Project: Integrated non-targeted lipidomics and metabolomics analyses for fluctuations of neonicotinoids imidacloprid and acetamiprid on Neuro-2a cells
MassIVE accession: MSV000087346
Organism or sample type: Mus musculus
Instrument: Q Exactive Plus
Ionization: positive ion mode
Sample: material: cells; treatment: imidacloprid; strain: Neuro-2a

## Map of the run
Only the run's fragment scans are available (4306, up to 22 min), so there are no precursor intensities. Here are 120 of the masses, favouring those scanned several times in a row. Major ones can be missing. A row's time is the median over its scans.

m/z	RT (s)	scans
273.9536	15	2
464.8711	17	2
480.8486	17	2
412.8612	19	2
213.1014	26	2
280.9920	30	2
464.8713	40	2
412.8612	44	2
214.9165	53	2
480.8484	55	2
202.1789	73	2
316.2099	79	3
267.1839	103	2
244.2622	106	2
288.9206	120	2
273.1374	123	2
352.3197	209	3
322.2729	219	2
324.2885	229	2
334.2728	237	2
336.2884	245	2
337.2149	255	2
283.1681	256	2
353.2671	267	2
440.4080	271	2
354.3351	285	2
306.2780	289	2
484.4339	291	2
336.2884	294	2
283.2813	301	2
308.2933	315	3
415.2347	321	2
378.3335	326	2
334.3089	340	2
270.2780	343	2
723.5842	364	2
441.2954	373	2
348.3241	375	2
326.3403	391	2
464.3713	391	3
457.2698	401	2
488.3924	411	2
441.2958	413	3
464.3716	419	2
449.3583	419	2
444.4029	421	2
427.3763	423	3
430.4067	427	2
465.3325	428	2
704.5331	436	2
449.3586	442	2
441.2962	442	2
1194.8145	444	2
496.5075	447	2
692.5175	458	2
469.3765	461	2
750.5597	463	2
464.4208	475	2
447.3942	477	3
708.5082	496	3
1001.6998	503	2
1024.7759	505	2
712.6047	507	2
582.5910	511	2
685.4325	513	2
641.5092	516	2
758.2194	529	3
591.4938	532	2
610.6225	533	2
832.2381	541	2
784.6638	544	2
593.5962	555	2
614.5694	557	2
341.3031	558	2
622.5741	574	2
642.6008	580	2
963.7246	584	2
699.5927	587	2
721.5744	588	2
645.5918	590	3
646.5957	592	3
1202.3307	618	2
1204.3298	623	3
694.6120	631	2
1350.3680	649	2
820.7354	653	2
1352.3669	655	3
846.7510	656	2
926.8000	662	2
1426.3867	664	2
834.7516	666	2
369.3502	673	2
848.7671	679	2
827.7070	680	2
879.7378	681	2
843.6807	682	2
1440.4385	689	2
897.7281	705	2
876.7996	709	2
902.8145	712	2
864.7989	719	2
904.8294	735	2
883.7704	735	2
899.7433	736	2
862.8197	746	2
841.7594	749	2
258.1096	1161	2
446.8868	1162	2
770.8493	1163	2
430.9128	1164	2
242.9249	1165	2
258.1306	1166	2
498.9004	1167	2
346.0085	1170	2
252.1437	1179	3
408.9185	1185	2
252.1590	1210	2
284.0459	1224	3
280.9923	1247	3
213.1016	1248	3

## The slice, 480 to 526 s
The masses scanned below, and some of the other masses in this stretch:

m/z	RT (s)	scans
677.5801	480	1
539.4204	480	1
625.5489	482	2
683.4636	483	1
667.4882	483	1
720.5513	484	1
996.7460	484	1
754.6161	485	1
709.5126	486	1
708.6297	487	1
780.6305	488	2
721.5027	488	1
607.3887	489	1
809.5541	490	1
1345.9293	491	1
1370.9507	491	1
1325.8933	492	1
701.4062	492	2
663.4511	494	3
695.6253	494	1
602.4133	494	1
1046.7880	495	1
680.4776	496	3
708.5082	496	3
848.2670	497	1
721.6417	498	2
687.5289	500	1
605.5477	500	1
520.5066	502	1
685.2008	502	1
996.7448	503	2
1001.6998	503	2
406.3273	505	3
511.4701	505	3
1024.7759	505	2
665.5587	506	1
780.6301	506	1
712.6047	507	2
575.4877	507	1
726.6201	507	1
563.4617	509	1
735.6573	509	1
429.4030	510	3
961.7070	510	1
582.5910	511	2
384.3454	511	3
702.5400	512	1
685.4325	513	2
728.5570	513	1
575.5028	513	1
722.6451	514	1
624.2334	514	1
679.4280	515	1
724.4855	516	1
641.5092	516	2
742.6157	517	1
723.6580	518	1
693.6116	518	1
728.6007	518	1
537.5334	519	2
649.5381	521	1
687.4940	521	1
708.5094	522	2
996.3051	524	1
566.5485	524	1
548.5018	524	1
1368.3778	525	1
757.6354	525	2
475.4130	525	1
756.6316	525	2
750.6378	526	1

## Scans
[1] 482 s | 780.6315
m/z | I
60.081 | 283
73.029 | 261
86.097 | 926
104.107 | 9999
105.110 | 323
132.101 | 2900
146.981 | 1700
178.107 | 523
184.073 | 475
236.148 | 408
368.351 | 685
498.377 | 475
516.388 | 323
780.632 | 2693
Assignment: Tentative composition C46H86NO8+.
Fragment ions:
- 86.097 C5H12N+
- 104.107 C5H14NO+
- 132.101 C6H14NO2+
- 178.107 C7H16NO4+
- 236.148 C10H22NO5+
- 368.351 C23H46NO2+
- 498.377 C28H52NO6+
- 780.632 C46H86NO8+ (precursor)

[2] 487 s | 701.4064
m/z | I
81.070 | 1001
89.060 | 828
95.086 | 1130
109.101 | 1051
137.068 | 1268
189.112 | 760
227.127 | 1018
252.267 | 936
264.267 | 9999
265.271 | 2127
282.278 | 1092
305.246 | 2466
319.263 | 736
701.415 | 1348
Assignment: Tentative composition C42H63KO4P+. This ion alone may not settle the call. Some main peaks are unassigned, so the spectrum may be mixed.

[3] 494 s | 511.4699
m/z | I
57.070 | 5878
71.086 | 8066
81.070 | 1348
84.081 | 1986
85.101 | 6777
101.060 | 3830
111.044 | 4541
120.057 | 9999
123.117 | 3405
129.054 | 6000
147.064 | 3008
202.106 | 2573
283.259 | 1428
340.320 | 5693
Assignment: By mass alone: 101.060 C5H9O2+, 85.101 C6H13+, 84.081 C5H10N+, 81.070 C6H9+, 71.086 C5H11+, 57.070 C4H9+. No confident formula. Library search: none.

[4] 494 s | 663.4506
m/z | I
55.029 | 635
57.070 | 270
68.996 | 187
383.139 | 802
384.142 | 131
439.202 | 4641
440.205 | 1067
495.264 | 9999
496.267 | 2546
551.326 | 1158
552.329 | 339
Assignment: Likely Tris(2,4-di-tert-butylphenyl)phosphate, CC(C)(C)c1ccc(OP(=O)(Oc2ccc(C(C)(C)C)cc2C(C)(C)C)Oc2ccc(C(C)(C)C)cc2C(C)(C)C)c(C(C)(C)C)c1 (C42H63O4P, [M+H]+). Confidence 0.82. Likely class: Organic phosphoric acids and derivatives.
Fragment ions:
- 383.139 C22H24O4P+
- 439.202 C26H32O4P+
- 495.264 C30H40O4P+ (C12H24 lost)
- 551.326 C34H48O4P+ (C8H16 lost)
Candidates for C42H63O4P [M+H]+, with the chance of each:
- Tris(2,4-di-tert-butylphenyl)phosphate, CC(C)(C)c1ccc(OP(=O)(Oc2ccc(C(C)(C)C)cc2C(C)(C)C)Oc2ccc(C(C)(C)C)cc2C(C)(C)C)c(C(C)(C)C)c1: 0.82
- other: 0.18

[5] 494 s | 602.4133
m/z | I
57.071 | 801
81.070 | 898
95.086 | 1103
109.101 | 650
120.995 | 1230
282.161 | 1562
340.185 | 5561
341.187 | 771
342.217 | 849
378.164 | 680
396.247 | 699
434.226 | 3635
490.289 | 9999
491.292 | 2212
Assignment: By mass alone: 109.101 C8H13+, 95.086 C7H11+, 81.070 C6H9+, 57.071 C4H9+. Formula candidates: C34H56N3O6+, score 0.14. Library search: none.

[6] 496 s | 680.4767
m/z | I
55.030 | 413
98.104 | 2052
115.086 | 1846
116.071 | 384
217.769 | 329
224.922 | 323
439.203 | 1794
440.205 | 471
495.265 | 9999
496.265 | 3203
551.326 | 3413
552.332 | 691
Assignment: Tentatively Tris(2,4-di-tert-butylphenyl)phosphate, CC(C)(C)c1ccc(OP(=O)(Oc2ccc(C(C)(C)C)cc2C(C)(C)C)Oc2ccc(C(C)(C)C)cc2C(C)(C)C)c(C(C)(C)C)c1 or a related isomer (C42H63O4P, [M+NH4]+). Confidence 0.64.
Fragment ions:
- 439.203 C26H32O4P+
- 495.265 C30H40O4P+ (C12H27N lost)
- 551.326 C34H48O4P+ (C8H19N lost)
Candidates for C42H63O4P [M+NH4]+, with the chance of each:
- Tris(2,4-di-tert-butylphenyl)phosphate, CC(C)(C)c1ccc(OP(=O)(Oc2ccc(C(C)(C)C)cc2C(C)(C)C)Oc2ccc(C(C)(C)C)cc2C(C)(C)C)c(C(C)(C)C)c1: 0.42
- tris(3,5-ditert-butylphenyl) phosphate, CC(C)(C)c1cc(OP(=O)(Oc2cc(C(C)(C)C)cc(C(C)(C)C)c2)Oc2cc(C(C)(C)C)cc(C(C)(C)C)c2)cc(C(C)(C)C)c1: 0.05
- other: 0.53

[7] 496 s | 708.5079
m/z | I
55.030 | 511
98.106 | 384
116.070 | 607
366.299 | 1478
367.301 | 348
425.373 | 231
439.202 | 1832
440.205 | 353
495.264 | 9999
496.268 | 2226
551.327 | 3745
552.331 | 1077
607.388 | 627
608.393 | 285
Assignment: By mass alone: 116.070 C5H10NO2+, 55.030 C2H3N2+. No confident formula. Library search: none.

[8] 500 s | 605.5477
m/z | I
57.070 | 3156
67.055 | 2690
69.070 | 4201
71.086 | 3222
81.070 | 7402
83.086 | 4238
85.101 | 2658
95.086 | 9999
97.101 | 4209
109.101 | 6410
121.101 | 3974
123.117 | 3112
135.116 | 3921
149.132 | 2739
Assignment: Likely formula C39H74O5 ([M+H-H2O]+, ion C39H73O4+). Confidence 0.93. Likely class: Glycerolipids.
Fragment ions:
- 57.070 C4H9+
- 67.055 C5H7+
- 69.070 C5H9+
- 71.086 C5H11+
- 81.070 C6H9+
- 83.086 C6H11+
- 85.101 C6H13+
- 95.086 C7H11+
- 97.101 C7H13+
- 109.101 C8H13+
- 135.116 C10H15+
- 149.132 C11H17+

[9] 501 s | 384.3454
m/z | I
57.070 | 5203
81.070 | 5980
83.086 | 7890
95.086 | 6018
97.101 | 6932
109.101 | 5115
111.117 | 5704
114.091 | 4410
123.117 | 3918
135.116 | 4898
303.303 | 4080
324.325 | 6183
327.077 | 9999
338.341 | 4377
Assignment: Likely formula C23H45NO3 ([M+H]+, ion C23H46NO3+). Confidence 0.94.
Fragment ions:
- 57.070 C4H9+
- 81.070 C6H9+
- 83.086 C6H11+
- 95.086 C7H11+
- 97.101 C7H13+
- 109.101 C8H13+
- 111.117 C8H15+
- 114.091 C6H12NO+
- 135.116 C10H15+
- 303.303 C22H39+
- 324.325 C21H42NO+ (C2H4O2 lost)
- 338.341 C22H44NO+ (CH2O2 lost)

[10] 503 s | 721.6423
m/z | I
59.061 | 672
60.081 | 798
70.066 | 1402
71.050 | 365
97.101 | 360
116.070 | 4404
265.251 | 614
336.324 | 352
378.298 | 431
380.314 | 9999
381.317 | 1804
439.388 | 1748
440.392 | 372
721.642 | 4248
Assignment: By mass alone: 116.070 C5H10NO2+, 70.066 C4H8N+, 60.081 C3H10N+, 59.061 C2H7N2+. Formula candidates: C44H85N2O5+, score 0.33. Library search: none.

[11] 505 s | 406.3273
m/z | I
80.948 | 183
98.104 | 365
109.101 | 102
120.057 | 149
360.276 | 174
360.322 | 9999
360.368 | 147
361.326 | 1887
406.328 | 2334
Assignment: Tentative composition C23H45NNaO3+. A better scan would help confirm this. Confidence 0.75.
Fragment ions:
- 360.322 C22H43NNaO+ (CH2O2 lost)
- 406.328 C23H45NNaO3+ (precursor)
Candidates for C23H45NO3 [M+Na]+, with the chance of each:
- Serinolamide A, CCCCCCCCCCCCCC=CCCC(=O)N(C)C(CO)COC: 0.19
- other: 0.81

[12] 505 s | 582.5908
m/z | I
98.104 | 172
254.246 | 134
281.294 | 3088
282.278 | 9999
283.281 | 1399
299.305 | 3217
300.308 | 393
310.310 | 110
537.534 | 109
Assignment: Tentative composition C36H76N3O2+. Confidence 0.51.
Fragment ions:
- 281.294 C18H37N2+
- 282.278 C18H36NO+
- 299.305 C18H39N2O+
Candidates for C36H72N2O2 [M+NH4]+, with the chance of each:
- N-[2-(hexadecanoylamino)ethyl]octadecanamide, CCCCCCCCCCCCCCCCCC(=O)NCCNC(=O)CCCCCCCCCCCCCCC: 0.43
- other: 0.57

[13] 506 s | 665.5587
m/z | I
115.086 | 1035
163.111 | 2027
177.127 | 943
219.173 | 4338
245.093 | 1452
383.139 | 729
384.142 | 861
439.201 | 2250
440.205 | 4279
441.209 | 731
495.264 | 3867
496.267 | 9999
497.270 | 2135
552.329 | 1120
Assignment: By mass alone: 115.086 C5H11N2O+. No confident formula. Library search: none.

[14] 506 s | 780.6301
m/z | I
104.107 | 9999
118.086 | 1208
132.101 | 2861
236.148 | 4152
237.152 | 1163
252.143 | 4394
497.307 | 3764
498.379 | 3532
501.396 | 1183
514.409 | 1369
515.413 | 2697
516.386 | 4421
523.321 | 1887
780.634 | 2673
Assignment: Tentative composition C46H86NO8+.
Fragment ions:
- 104.107 C5H14NO+
- 118.086 C5H12NO2+
- 132.101 C6H14NO2+
- 236.148 C10H22NO5+
- 252.143 C10H22NO6+
- 498.379 C28H52NO6+
- 514.409 C29H56NO6+
- 516.386 C28H54NO7+
- 780.634 C46H86NO8+ (precursor)

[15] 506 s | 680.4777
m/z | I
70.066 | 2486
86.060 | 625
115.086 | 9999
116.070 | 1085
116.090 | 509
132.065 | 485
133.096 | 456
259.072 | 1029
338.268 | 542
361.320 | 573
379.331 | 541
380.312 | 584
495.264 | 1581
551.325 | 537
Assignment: Tentative composition C42H67NO4P+. This ion alone may not settle the call. Some main peaks are unassigned, so the spectrum may be mixed.

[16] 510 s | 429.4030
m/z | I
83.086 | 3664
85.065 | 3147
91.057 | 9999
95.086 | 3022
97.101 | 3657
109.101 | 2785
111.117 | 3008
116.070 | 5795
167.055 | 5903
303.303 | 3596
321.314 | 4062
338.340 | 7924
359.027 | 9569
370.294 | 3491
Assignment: Tentative composition C25H53N2O3+. A better scan would help confirm this. Confidence 0.71.
Fragment ions:
- 83.086 C6H11+
- 85.065 C5H9O+
- 95.086 C7H11+
- 97.101 C7H13+
- 109.101 C8H13+
- 111.117 C8H15+
- 116.070 C5H10NO2+
- 303.303 C22H39+
- 321.314 C22H41O+
- 338.340 C22H44NO+ (C3H9NO2 lost)

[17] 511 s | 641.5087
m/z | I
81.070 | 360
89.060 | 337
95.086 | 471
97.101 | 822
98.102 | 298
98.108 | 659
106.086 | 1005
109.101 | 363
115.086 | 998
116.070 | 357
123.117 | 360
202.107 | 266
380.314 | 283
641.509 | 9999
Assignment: Tentative composition C39H70NaO5+. A better scan would help confirm this.

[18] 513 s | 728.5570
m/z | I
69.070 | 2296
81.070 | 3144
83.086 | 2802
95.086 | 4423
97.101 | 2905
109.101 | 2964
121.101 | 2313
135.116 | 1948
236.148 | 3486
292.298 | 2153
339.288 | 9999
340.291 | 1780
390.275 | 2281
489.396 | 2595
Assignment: Ion formula C41H79NO7P+; adduct and structure open. Confidence 1.00. Likely class: Glycerophospholipids.
Fragment ions:
- 69.070 C5H9+
- 81.070 C6H9+
- 83.086 C6H11+
- 95.086 C7H11+
- 97.101 C7H13+
- 109.101 C8H13+
- 135.116 C10H15+
- 292.298 C20H38N+
- 339.288 C21H39O3+
- 390.275 C20H41NO4P+

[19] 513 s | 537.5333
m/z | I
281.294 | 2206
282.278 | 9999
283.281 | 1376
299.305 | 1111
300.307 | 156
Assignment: Tentatively N-[2-(hexadecanoylamino)ethyl]hexadecanamide, CCCCCCCCCCCCCCCC(=O)NCCNC(=O)CCCCCCCCCCCCCCC or a related isomer (C34H68N2O2, [M+H]+). Confidence 0.68. Likely class: Fatty Acyls.
Fragment ions:
- 281.294 C18H37N2+
- 282.278 C18H36NO+
- 299.305 C18H39N2O+

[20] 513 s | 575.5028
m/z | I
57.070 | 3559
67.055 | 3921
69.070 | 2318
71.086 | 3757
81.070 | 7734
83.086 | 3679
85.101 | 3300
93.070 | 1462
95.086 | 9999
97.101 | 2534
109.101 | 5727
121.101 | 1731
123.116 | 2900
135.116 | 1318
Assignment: Likely formula C37H68O5 ([M+H-H2O]+, ion C37H67O4+). Confidence 0.89. Likely class: Glycerolipids.
Fragment ions:
- 57.070 C4H9+
- 67.055 C5H7+
- 69.070 C5H9+
- 71.086 C5H11+
- 81.070 C6H9+
- 83.086 C6H11+
- 85.101 C6H13+
- 93.070 C7H9+
- 95.086 C7H11+
- 97.101 C7H13+
- 109.101 C8H13+
- 135.116 C10H15+

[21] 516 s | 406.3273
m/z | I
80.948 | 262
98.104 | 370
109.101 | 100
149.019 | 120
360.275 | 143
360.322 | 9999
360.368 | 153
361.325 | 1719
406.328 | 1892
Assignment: Tentative composition C23H45NNaO3+. A better scan would help confirm this. Confidence 0.77.
Fragment ions:
- 360.322 C22H43NNaO+ (CH2O2 lost)
- 406.328 C23H45NNaO3+ (precursor)
Candidates for C23H45NO3 [M+Na]+, with the chance of each:
- Serinolamide A, CCCCCCCCCCCCCC=CCCC(=O)N(C)C(CO)COC: 0.19
- other: 0.81

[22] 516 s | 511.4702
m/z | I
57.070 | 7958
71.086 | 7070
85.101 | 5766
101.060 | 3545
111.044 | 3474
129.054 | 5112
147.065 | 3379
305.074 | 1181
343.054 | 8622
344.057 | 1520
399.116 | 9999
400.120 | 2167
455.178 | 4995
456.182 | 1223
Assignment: Ion formula C32H63O4+; adduct and structure open. Confidence 0.96. Likely class: Fatty Acyls. A better scan would help confirm this.
Fragment ions:
- 57.070 C4H9+
- 71.086 C5H11+
- 85.101 C6H13+
- 101.060 C5H9O2+
- 111.044 C6H7O2+
- 129.054 C6H9O3+
- 147.065 C6H11O4+

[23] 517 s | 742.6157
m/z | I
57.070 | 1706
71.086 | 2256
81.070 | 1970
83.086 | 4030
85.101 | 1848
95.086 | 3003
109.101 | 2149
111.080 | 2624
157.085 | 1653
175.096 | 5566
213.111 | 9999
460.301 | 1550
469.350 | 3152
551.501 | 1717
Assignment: Likely formula C43H80O8 ([M+NH4]+, ion C43H84NO8+). Confidence 0.96. Likely class: Glycerolipids.
Fragment ions:
- 57.070 C4H9+
- 71.086 C5H11+
- 81.070 C6H9+
- 83.086 C6H11+
- 85.101 C6H13+
- 95.086 C7H11+
- 109.101 C8H13+
- 111.080 C7H11O+
- 157.085 C8H13O3+
- 175.096 C8H15O4+
- 213.111 C11H17O4+
- 469.350 C27H49O6+
- 551.501 C35H67O4+ (C8H17NO4 lost)

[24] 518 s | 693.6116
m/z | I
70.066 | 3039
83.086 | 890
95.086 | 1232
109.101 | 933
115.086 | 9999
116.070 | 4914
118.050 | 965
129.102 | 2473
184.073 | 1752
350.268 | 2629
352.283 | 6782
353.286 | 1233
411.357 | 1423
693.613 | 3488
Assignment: Tentative composition C42H81N2O5+. A better scan would help confirm this. Confidence 0.70.
Fragment ions:
- 70.066 C4H8N+
- 83.086 C6H11+
- 95.086 C7H11+
- 109.101 C8H13+
- 115.086 C5H11N2O+
- 116.070 C5H10NO2+
- 118.050 C4H8NO3+
- 129.102 C6H13N2O+
- 350.268 C21H36NO3+
- 352.283 C21H38NO3+
- 411.357 C24H47N2O3+
- 693.613 C42H81N2O5+ (precursor)
Candidates for C42H80N2O5 [M+H]+, with the chance of each:
- CCCCCCCCC=CCCCCCCCC(=O)OC(CCCCCCCCCC)CCCCCCCC(=O)NC(CCCN)C(=O)O: 0.09
- CCCCCCCCC=CCCCCCCCC(=O)OC(CCCCCCCCCCCCCCCC)CC(=O)NC(CCCN)C(=O)O (in silico): 0.04
- CCCCCCCCCCCCCCCC(CC(=O)NC(CCCN)C(=O)O)OC(=O)CCCCCCCCCC1CC1CCCCCC: 0.03
- other: 0.84

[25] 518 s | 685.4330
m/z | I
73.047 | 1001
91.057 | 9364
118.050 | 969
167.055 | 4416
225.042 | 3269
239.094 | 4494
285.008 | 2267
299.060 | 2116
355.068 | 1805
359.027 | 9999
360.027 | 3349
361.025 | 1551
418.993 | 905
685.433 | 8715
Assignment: Likely siloxane background ion. Confidence 0.95.

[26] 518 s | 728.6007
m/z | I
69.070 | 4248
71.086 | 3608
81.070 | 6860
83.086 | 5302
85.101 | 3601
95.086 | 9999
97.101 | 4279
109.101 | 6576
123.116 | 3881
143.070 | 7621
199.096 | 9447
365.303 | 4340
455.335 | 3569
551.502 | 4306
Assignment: Tentative composition C42H82NO8+. Confidence 0.56.
Fragment ions:
- 69.070 C5H9+
- 71.086 C5H11+
- 81.070 C6H9+
- 83.086 C6H11+
- 85.101 C6H13+
- 95.086 C7H11+
- 97.101 C7H13+
- 109.101 C8H13+
- 143.070 C7H11O3+
- 199.096 C10H15O4+
- 365.303 C23H41O3+
- 455.335 C26H47O6+
- 551.502 C35H67O4+ (C7H15NO4 lost)

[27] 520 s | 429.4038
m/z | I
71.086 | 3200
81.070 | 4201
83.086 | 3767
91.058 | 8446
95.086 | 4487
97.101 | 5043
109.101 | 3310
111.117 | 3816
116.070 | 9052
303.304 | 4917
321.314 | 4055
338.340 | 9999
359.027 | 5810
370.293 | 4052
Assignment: Neutral losses: C3H9NO2 to 338.340. By mass alone: 116.070 C5H10NO2+, 111.117 C8H15+, 109.101 C8H13+, 97.101 C7H13+, 95.086 C7H11+, 83.086 C6H11+, 81.070 C6H9+, 71.086 C5H11+. No confident formula. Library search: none.

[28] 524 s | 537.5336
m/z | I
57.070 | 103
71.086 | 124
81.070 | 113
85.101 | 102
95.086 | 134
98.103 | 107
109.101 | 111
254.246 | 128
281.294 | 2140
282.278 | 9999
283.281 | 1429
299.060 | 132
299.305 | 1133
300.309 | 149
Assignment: Tentatively N-[2-(hexadecanoylamino)ethyl]hexadecanamide, CCCCCCCCCCCCCCCC(=O)NCCNC(=O)CCCCCCCCCCCCCCC or a related isomer (C34H68N2O2, [M+H]+). Confidence 0.68. Likely class: Fatty Acyls.
Fragment ions:
- 281.294 C18H37N2+
- 282.278 C18H36NO+
- 299.305 C18H39N2O+

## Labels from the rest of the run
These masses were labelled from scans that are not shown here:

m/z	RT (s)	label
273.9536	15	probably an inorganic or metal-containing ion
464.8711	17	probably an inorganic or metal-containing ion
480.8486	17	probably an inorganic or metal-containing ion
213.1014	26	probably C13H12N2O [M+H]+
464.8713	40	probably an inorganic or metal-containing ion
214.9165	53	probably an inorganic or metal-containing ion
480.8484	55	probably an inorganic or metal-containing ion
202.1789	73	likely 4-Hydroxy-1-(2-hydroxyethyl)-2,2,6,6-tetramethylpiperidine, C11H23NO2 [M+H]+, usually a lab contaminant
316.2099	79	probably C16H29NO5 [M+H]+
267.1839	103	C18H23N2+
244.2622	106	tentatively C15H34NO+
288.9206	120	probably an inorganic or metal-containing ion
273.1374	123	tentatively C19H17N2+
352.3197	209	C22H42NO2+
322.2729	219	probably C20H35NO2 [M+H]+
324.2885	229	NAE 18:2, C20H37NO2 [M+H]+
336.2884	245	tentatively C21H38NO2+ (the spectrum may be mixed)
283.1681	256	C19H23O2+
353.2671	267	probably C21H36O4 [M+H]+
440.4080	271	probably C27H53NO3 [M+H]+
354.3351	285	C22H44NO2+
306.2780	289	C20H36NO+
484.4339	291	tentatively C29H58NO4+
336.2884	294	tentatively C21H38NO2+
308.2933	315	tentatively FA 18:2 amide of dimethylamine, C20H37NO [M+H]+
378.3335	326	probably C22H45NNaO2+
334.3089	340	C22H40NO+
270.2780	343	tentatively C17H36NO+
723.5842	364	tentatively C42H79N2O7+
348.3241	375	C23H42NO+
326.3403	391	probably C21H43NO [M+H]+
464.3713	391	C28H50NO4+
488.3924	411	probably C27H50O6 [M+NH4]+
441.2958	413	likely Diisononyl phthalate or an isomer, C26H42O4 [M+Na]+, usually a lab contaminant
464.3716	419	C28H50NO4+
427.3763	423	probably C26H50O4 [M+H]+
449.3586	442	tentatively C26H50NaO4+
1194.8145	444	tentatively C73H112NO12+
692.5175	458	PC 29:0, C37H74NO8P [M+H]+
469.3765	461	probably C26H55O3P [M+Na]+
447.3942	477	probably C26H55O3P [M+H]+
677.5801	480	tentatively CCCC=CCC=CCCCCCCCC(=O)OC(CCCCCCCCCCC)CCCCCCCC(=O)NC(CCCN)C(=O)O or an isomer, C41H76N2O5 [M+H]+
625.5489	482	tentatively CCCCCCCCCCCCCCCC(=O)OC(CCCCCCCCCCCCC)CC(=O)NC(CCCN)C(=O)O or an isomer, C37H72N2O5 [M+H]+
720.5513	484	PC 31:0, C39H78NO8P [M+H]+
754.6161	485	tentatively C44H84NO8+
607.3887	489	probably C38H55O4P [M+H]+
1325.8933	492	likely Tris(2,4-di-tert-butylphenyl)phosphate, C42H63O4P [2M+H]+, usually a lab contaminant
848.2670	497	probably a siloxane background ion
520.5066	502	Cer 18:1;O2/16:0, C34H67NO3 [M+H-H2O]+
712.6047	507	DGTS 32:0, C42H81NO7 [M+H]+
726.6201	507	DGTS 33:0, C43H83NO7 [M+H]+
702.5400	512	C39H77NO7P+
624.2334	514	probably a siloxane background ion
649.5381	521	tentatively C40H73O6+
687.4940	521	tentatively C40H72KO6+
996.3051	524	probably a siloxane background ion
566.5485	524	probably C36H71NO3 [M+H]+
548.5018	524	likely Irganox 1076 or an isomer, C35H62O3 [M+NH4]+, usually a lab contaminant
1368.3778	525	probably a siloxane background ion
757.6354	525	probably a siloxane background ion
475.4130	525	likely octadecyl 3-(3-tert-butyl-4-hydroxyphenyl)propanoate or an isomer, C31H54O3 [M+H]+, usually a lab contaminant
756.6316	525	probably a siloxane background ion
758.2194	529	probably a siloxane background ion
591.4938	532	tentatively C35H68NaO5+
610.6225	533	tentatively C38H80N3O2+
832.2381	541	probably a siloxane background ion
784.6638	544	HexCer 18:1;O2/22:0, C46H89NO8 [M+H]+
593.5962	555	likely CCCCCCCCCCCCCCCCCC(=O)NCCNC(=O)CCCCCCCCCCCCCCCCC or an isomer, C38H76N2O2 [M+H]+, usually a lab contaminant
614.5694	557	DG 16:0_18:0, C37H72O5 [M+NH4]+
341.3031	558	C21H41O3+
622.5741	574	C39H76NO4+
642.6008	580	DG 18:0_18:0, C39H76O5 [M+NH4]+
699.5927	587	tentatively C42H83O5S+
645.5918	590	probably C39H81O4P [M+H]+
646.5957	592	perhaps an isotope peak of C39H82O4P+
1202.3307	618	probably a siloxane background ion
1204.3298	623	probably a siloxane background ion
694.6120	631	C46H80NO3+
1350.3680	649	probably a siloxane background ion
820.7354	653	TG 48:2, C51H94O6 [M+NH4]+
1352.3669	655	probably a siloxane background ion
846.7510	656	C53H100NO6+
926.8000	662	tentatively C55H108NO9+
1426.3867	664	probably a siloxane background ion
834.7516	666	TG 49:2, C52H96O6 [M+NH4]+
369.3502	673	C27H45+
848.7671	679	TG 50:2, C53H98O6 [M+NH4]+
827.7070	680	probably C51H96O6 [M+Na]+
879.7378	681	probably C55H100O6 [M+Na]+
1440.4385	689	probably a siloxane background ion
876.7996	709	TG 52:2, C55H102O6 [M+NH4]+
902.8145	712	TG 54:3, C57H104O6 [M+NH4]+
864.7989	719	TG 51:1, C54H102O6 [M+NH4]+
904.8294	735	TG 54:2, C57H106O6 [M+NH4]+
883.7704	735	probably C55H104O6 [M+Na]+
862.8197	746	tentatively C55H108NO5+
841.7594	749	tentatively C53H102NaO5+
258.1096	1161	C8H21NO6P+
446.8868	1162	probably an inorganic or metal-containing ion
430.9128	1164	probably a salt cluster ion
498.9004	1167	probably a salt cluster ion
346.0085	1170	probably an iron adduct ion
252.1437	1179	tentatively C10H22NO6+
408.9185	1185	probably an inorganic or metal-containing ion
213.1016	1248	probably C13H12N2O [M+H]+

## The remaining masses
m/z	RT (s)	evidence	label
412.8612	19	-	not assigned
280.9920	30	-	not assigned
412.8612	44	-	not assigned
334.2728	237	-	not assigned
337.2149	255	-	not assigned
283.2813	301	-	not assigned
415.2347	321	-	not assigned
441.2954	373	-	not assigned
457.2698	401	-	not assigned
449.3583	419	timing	probably [M+Na]+ of the molecule that gives 427.3763 (C26H50O4)
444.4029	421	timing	probably [M+NH4]+ of the molecule that gives 427.3763 (C26H50O4)
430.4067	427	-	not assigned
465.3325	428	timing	probably [M+K]+ of the molecule that gives 427.3763 (C26H50O4)
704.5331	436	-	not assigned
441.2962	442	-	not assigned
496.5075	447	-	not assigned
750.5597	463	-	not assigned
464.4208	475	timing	probably [M+NH4]+ of the molecule that gives 447.3942 (C26H55O3P)
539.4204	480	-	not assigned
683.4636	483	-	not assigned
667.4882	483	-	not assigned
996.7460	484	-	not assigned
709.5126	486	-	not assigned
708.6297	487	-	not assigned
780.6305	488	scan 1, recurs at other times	tentatively C46H86NO8+ (perhaps background, or a peak's tail)
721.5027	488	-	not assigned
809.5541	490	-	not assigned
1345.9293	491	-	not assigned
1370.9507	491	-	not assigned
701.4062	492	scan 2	tentatively C42H63KO4P+ (the spectrum may be mixed)
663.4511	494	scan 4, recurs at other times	likely Tris(2,4-di-tert-butylphenyl)phosphate, C42H63O4P [M+H]+, usually a lab contaminant (perhaps background, or a peak's tail)
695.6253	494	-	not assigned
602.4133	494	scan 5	not assigned
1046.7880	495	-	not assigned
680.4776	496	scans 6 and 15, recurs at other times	tentatively Tris(2,4-di-tert-butylphenyl)phosphate or an isomer, C42H63O4P [M+NH4]+, usually a lab contaminant (perhaps background, or a peak's tail)
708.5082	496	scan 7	not assigned
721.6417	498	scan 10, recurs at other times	not assigned (perhaps background, or a peak's tail)
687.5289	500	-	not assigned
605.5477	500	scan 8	probably C39H74O5 [M+H-H2O]+
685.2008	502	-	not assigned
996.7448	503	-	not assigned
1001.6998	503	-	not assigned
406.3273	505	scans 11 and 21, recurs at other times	tentatively C23H45NNaO3+ (perhaps background, or a peak's tail)
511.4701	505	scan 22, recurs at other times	probably C32H63O4+ (perhaps background, or a peak's tail)
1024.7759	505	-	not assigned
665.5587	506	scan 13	not assigned
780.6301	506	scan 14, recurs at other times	tentatively C46H86NO8+ (perhaps background, or a peak's tail)
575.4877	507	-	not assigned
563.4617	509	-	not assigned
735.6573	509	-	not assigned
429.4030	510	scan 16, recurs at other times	tentatively C25H53N2O3+ (perhaps background, or a peak's tail)
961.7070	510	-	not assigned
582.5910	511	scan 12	tentatively C36H76N3O2+
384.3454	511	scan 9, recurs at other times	probably C23H45NO3 [M+H]+ (perhaps background, or a peak's tail)
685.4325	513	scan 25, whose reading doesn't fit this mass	not assigned
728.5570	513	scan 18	C41H79NO7P+
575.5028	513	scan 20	probably C37H68O5 [M+H-H2O]+
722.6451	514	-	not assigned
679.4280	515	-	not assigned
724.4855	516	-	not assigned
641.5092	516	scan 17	tentatively C39H70NaO5+
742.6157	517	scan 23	probably C43H80O8 [M+NH4]+
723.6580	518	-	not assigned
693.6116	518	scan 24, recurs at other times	tentatively C42H81N2O5+ (perhaps background, or a peak's tail)
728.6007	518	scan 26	tentatively C42H82NO8+
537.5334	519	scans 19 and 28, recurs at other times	tentatively N-[2-(hexadecanoylamino)ethyl]hexadecanamide or an isomer, C34H68N2O2 [M+H]+, usually a lab contaminant (perhaps background, or a peak's tail)
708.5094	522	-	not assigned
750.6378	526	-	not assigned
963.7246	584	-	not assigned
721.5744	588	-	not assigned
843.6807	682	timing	probably [M+K]+ of the molecule that gives 827.7070 (C51H96O6)
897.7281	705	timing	probably [M+K]+ of the molecule that gives 876.7996 (TG 52:2)
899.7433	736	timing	probably [M+K]+ of the molecule that gives 883.7704 (C55H104O6)
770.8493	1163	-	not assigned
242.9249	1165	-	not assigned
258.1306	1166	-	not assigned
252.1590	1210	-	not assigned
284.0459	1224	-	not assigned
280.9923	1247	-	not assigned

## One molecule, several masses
- At 423 s, 4 masses probably come from one molecule, C26H50O4: 427.3763 [M+H]+, 449.3583 [M+Na]+, 444.4029 [M+NH4]+ and 465.3325 [M+K]+.
- At 477 s, 2 masses probably come from one molecule, C26H55O3P: 447.3942 [M+H]+ and 464.4208 [M+NH4]+.
- At 680 s, 2 masses probably come from one molecule, C51H96O6: 827.7070 [M+Na]+ and 843.6807 [M+K]+.
- At 709 s, 2 masses probably come from one molecule, TG 52:2 (C55H102O6): 876.7996 [M+NH4]+ and 897.7281 [M+K]+.
- At 735 s, 2 masses probably come from one molecule, C55H104O6: 883.7704 [M+Na]+ and 899.7433 [M+K]+.